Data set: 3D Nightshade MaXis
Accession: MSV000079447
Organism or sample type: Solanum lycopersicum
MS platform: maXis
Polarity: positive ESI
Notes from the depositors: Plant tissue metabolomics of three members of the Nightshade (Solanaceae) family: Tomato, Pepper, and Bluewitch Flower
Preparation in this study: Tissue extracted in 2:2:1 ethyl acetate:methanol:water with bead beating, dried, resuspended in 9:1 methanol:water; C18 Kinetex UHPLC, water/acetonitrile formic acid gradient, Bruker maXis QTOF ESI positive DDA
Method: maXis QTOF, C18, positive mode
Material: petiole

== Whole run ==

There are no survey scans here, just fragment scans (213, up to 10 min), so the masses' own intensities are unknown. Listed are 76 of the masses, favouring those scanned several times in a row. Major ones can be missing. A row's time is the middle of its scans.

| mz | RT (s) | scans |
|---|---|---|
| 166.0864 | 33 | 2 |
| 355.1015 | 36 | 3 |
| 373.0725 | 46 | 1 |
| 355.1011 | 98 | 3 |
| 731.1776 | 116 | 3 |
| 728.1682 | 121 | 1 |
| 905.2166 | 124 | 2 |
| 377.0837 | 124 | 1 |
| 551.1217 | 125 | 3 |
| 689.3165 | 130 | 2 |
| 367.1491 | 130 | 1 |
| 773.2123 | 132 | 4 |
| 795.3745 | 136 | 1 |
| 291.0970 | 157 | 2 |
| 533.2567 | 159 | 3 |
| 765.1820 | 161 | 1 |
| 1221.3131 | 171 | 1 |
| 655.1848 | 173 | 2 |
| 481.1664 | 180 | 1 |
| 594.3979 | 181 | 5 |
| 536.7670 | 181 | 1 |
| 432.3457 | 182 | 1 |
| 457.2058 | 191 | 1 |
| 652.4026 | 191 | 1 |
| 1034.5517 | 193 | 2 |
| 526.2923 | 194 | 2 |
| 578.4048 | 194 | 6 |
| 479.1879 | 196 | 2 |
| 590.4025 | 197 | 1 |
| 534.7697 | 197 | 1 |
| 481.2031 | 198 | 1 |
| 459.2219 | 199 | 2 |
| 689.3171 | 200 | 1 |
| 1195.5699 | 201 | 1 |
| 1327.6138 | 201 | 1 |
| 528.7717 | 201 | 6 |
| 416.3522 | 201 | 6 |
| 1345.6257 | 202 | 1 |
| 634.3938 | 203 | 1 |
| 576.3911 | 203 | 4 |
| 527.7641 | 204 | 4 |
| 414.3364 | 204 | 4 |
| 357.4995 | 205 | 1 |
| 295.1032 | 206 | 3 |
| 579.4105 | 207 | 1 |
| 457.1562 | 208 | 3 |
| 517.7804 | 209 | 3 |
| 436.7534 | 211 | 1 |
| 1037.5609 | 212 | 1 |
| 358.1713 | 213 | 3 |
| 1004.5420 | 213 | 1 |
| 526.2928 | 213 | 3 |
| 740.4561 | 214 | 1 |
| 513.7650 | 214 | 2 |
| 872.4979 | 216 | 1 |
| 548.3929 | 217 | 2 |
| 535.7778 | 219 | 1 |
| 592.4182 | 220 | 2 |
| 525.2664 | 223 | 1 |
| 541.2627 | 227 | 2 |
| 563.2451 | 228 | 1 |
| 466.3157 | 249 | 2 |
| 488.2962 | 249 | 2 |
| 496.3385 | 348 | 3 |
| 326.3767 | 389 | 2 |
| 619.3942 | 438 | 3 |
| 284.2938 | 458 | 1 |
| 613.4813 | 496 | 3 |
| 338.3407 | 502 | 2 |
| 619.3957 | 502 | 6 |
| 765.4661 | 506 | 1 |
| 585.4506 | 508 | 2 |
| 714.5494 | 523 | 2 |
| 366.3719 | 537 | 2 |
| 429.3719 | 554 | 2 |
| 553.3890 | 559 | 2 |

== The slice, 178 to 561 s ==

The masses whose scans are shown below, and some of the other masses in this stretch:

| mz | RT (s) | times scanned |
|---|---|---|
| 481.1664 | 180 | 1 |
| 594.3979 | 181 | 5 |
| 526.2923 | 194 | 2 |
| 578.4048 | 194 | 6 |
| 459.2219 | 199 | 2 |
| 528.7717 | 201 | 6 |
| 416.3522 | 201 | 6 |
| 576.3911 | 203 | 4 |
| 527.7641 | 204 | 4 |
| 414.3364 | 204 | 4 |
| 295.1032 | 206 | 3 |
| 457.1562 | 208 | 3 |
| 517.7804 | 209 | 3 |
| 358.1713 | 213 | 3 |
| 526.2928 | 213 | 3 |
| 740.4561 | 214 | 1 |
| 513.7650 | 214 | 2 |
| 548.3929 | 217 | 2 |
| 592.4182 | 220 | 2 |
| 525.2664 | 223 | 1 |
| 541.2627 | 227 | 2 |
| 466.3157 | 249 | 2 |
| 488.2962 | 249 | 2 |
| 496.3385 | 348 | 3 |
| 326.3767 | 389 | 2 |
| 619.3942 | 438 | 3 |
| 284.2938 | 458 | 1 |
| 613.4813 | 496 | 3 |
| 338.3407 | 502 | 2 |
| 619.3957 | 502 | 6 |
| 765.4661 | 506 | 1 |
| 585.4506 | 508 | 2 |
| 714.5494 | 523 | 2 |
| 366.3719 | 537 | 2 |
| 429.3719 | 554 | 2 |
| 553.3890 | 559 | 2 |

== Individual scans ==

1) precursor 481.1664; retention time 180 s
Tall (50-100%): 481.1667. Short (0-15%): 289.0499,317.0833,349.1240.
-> Likely formula C21H30O11 ([M+Na]+, ion C21H30NaO11+).
Peak assignments: m/z 481.1667 C21H30NaO11+ (precursor) | m/z 349.1240 C16H22NaO7+ | m/z 317.0833 C11H18NaO9+

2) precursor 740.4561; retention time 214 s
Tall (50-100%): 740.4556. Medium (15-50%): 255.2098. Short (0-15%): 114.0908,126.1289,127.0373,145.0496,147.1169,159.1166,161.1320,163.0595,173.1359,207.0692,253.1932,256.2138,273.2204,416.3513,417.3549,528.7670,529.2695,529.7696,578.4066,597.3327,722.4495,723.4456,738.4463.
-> Likely formula C39H65NO12 ([M+H]+, ion C39H66NO12+). Class: Steroids and steroid derivatives.
Ranked candidates for C39H65NO12 [M+H]+: gamma-Tomatine, CC1CCC2(NC1)OC1CC3C4CCC5CC(OC6OC(CO)C(OC7OC(CO)C(O)C(O)C7O)C(O)C6O)CCC5(C)C4CCC3(C)C1C2C (0.16) | CC1CCC2(NC1)OC1CC3C4CCC5CC(OC6OC(CO)C(O)C(O)C6OC6OC(CO)C(O)C(O)C6O)CCC5(C)C4CCC3(C)C1C2C (in silico) (0.05) | CC1CCC2(NC1)OC1CC3C4CCC5CC(OC6OC(CO)C(O)C(OC7OC(CO)C(O)C(O)C7O)C6O)CCC5(C)C4CCC3(C)C1C2C (in silico) (0.04) | other (0.75)
Peak assignments: m/z 740.4556 C39H66NO12+ (precursor) | m/z 722.4495 C39H64NO11+ | m/z 578.4066 C33H56NO7+ | m/z 417.3549 C24H49O5+ | m/z 416.3513 C27H46NO2+ | m/z 273.2204 C19H29O+ | m/z 255.2098 C19H27+ | m/z 253.1932 C19H25+ | m/z 163.0595 C6H11O5+ | m/z 161.1320 C12H17+ | m/z 159.1166 C12H15+ | m/z 147.1169 C11H15+ | m/z 145.0496 C6H9O4+ | m/z 126.1289 C8H16N+ | m/z 114.0908 C6H12NO+

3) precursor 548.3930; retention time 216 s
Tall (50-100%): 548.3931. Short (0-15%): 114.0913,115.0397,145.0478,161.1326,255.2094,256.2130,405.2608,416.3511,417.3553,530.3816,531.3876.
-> Likely formula C32H53NO6 ([M+H]+, ion C32H54NO6+). Class: Steroids and steroid derivatives.
Ranked candidates for C32H53NO6 [M+H]+: CC1CCC2(NC1)OC1CC3C4CCC5CC(OC6OCC(O)C(O)C6O)CCC5(C)C4CCC3(C)C1C2C (in silico) (0.18) | other (0.82)
Peak assignments: m/z 548.3931 C32H54NO6+ (precursor) | m/z 530.3816 C32H52NO5+ | m/z 417.3553 C24H49O5+ | m/z 416.3511 C27H46NO2+ | m/z 405.2608 C24H37O5+ | m/z 255.2094 C19H27+ | m/z 161.1326 C12H17+ | m/z 115.0397 C5H7O3+ | m/z 114.0913 C6H12NO+

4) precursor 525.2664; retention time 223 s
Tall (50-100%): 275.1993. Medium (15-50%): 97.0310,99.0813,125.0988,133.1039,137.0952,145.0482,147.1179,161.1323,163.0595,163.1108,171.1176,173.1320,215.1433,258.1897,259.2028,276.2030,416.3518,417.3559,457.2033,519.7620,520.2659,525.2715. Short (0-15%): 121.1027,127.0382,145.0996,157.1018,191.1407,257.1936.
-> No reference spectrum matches. No formula scored well. Precursor loses C5H8 to 457.2033. Small ions: 171.1176 C13H15+, 161.1323 C12H17+, 157.1018 C12H13+, 147.1179 C11H15+, 99.0813 C6H11O+.

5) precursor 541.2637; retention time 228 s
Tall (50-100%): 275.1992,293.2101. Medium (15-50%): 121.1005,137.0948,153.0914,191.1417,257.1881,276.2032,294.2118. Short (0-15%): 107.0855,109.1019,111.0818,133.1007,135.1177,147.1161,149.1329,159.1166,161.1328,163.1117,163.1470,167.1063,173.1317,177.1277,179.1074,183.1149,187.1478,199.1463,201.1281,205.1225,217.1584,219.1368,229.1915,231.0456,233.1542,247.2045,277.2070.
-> The ion is C27H41O11+.
Peak assignments: m/z 293.2101 C18H29O3+ | m/z 275.1992 C18H27O2+ | m/z 257.1881 C18H25O+ | m/z 247.2045 C17H27O+ | m/z 233.1542 C15H21O2+ | m/z 219.1368 C14H19O2+ | m/z 217.1584 C15H21O+ | m/z 205.1225 C13H17O2+ | m/z 201.1281 C14H17O+ | m/z 191.1417 C13H19O+ | m/z 187.1478 C14H19+ | m/z 179.1074 C11H15O2+ | m/z 177.1277 C12H17O+ | m/z 173.1317 C13H17+ | m/z 167.1063 C10H15O2+ | m/z 163.1470 C12H19+ | m/z 163.1117 C11H15O+ | m/z 161.1328 C12H17+ | m/z 159.1166 C12H15+ | m/z 153.0914 C9H13O2+ | m/z 149.1329 C11H17+ | m/z 147.1161 C11H15+ | m/z 137.0948 C9H13O+ | m/z 135.1177 C10H15+ | m/z 133.1007 C10H13+ | m/z 121.1005 C9H13+ | m/z 109.1019 C8H13+ | m/z 107.0855 C8H11+

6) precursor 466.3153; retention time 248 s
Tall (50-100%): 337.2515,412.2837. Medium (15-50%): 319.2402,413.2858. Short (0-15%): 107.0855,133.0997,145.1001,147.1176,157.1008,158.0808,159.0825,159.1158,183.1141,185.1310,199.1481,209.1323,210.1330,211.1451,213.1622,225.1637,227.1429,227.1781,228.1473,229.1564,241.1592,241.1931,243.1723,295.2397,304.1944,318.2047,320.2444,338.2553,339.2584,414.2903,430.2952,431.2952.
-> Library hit: glycocholic acid; C26H43NO6; [M+H]+; CC(CCC(=O)NCC(=O)O)C1CCC2C3C(O)CC4CC(O)CCC4(C)C3CC(O)C12C. Belongs to Lipids and lipid-like molecules > Steroids and steroid derivatives.
Peak assignments: m/z 430.2952 C26H40NO4+ | m/z 412.2837 C26H38NO3+ | m/z 337.2515 C24H33O+ | m/z 319.2402 C24H31+ | m/z 243.1723 C17H23O+ | m/z 241.1931 C18H25+ | m/z 241.1592 C17H21O+ | m/z 227.1781 C17H23+ | m/z 227.1429 C16H19O+ | m/z 225.1637 C17H21+ | m/z 213.1622 C16H21+ | m/z 209.1323 C16H17+ | m/z 199.1481 C15H19+ | m/z 185.1310 C14H17+ | m/z 159.1158 C12H15+ | m/z 158.0808 C7H12NO3+ from *C(C)CCC(=O)NCC(=O)O | m/z 157.1008 C12H13+

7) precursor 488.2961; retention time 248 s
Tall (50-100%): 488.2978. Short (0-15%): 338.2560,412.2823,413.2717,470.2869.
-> Comes out with scan 6, and the two masses fit one molecule, C26H43NO6, as [M+H]+ there and [M+Na]+ here. So this ion is probably C26H43NNaO6+.
Ranked candidates for C26H43NO6 [M+Na]+: CC(CCC(=O)NCC(=O)O)C1CCC2C3CC(O)C4CC(O)CCC4(C)C3CC(O)C12C (0.22) | glycohyocholic acid, CC(CCC(=O)NCC(=O)O)C1CCC2C3C(O)C(O)C4CC(O)CCC4(C)C3CCC12C (0.12) | CC(CCC(=O)NCC(=O)O)C1CCC2C3(O)CCC4CC(O)CCC4(C)C3CC(O)C12C (0.07) | glycocholic acid, CC(CCC(=O)NCC(=O)O)C1CCC2C3C(O)CC4CC(O)CCC4(C)C3CC(O)C12C (0.03) | other (0.56)
Peak assignments: m/z 488.2978 C26H43NNaO6+ (precursor) | m/z 470.2869 C26H41NNaO5+ | m/z 413.2717 C26H37O4+ | m/z 338.2560 C16H36NO6+

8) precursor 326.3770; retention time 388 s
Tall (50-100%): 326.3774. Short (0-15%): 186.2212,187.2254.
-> [M]+ of C22H48N: Didecyl-dimethylammonium, CCCCCCCCCC[N+](C)(C)CCCCCCCCCC, or an isomer much like it. Class: Organonitrogen compounds.
Peak assignments: m/z 326.3774 C22H48N+ (precursor) | m/z 186.2212 C12H28N+

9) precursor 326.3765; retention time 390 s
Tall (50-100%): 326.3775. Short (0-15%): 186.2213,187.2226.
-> [M]+ of C22H48N: Didecyl-dimethylammonium, CCCCCCCCCC[N+](C)(C)CCCCCCCCCC, or an isomer much like it. Class: Organonitrogen compounds.
Peak assignments: m/z 326.3775 C22H48N+ (precursor) | m/z 186.2213 C12H28N+

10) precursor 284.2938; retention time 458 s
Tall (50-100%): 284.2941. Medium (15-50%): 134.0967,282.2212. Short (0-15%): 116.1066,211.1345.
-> Ion formula probably C18H38NO+.

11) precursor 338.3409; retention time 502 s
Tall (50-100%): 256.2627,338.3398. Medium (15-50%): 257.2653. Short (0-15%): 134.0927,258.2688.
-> The ion is C22H44NO+. A better scan would help confirm this.
Ranked candidates for C22H43NO [M+H]+: N-cyclohexylhexadecanamide, CCCCCCCCCCCCCCCC(=O)NC1CCCCC1 (0.30) | other (0.70)
Peak assignments: m/z 338.3398 C22H44NO+ (precursor) | m/z 256.2627 C16H34NO+

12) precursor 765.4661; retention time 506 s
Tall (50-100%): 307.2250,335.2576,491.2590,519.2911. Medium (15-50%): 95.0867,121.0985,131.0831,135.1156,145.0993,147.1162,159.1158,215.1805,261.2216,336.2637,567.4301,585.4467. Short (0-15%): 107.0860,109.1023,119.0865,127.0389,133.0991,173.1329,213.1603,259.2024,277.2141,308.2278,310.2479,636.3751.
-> Ion formula probably C42H70O10P+.
Peak assignments: m/z 491.2590 C27H40O6P+ | m/z 335.2576 C21H35O3+ | m/z 307.2250 C19H31O3+ | m/z 277.2141 C18H29O2+ | m/z 261.2216 C18H29O+ | m/z 215.1805 C16H23+ | m/z 173.1329 C13H17+ | m/z 159.1158 C12H15+ | m/z 147.1162 C11H15+ | m/z 135.1156 C10H15+ | m/z 127.0389 C6H7O3+ | m/z 119.0865 C9H11+ | m/z 109.1023 C8H13+ | m/z 107.0860 C8H11+ | m/z 95.0867 C7H11+

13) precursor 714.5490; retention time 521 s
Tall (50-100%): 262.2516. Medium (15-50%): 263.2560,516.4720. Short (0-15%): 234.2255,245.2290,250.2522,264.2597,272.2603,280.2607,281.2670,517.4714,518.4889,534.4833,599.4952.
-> A weak lead: HexCer 34:2;O3, C40H75NO9, [M+H]+.
Peak assignments: m/z 534.4833 C34H64NO3+ | m/z 518.4889 C34H64NO2+ | m/z 272.2603 C16H34NO2+ | m/z 262.2516 C18H32N+ | m/z 250.2522 C17H32N+

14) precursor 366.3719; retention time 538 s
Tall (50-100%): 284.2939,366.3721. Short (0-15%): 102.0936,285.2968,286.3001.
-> [M+H]+ of C24H47NO; probably N-cyclohexyloctadecanamide, CCCCCCCCCCCCCCCCCC(=O)NC1CCCCC1 or a near isomer. Class: Fatty Acyls.
Peak assignments: m/z 366.3721 C24H48NO+ (precursor) | m/z 284.2939 C18H38NO+

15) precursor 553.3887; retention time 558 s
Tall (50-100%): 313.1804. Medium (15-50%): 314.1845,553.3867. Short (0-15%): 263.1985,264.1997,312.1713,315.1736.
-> Likely formula C30H58O5S ([M+Na]+, ion C30H58NaO5S+).
Ranked candidates for C30H58O5S [M+Na]+: Didodecyl 3,3'-sulphinylbispropionate, CCCCCCCCCCCCOC(=O)CC[S+]([O-])CCC(=O)OCCCCCCCCCCCC (0.37) | other (0.63)
Peak assignments: m/z 553.3867 C30H58NaO5S+ (precursor) | m/z 313.1804 C15H30NaO3S+

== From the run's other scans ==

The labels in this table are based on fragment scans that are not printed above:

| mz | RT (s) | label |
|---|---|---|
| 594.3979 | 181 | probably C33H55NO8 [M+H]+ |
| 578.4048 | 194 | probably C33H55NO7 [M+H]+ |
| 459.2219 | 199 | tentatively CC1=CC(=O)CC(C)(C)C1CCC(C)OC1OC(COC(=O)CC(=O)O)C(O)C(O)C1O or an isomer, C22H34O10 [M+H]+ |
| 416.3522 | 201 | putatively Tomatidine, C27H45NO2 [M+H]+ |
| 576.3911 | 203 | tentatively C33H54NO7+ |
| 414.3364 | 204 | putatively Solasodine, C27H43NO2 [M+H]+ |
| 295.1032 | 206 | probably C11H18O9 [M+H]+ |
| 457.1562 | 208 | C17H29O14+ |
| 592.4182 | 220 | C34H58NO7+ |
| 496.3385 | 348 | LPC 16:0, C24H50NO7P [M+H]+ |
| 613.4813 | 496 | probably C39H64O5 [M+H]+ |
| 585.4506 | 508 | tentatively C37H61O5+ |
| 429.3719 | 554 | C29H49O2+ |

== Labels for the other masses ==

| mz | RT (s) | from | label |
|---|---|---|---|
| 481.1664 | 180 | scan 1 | probably C21H30O11 [M+Na]+ |
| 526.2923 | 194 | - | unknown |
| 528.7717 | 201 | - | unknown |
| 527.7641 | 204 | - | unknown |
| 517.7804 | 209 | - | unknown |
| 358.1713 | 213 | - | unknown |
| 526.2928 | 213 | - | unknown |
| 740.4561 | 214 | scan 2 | probably C39H65NO12 [M+H]+ |
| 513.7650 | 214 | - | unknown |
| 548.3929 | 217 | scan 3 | probably C32H53NO6 [M+H]+ |
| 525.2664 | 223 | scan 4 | unknown |
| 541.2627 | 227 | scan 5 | C27H41O11+ |
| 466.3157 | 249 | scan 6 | putatively glycocholic acid, C26H43NO6 [M+H]+ |
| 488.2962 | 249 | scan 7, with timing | probably [M+Na]+ of the molecule that gives 466.3157 (putatively glycocholic acid) |
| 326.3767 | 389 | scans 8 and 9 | Didecyl-dimethylammonium or an isomer, C22H48N [M]+, usually a lab contaminant |
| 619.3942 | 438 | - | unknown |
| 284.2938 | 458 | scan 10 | tentatively C18H38NO+ |
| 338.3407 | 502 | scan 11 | probably C22H44NO+ |
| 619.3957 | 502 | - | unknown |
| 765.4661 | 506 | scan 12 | tentatively C42H70O10P+ |
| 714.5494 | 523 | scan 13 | tentatively HexCer 34:2;O3, C40H75NO9 [M+H]+ |
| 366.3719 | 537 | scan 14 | likely N-cyclohexyloctadecanamide or an isomer, C24H47NO [M+H]+, usually a lab contaminant |
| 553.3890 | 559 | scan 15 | probably C30H58O5S [M+Na]+ |

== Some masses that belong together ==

- At 249 s, 2 masses probably come from one molecule, putatively glycocholic acid (C26H43NO6): 466.3157 [M+H]+ and 488.2962 [M+Na]+.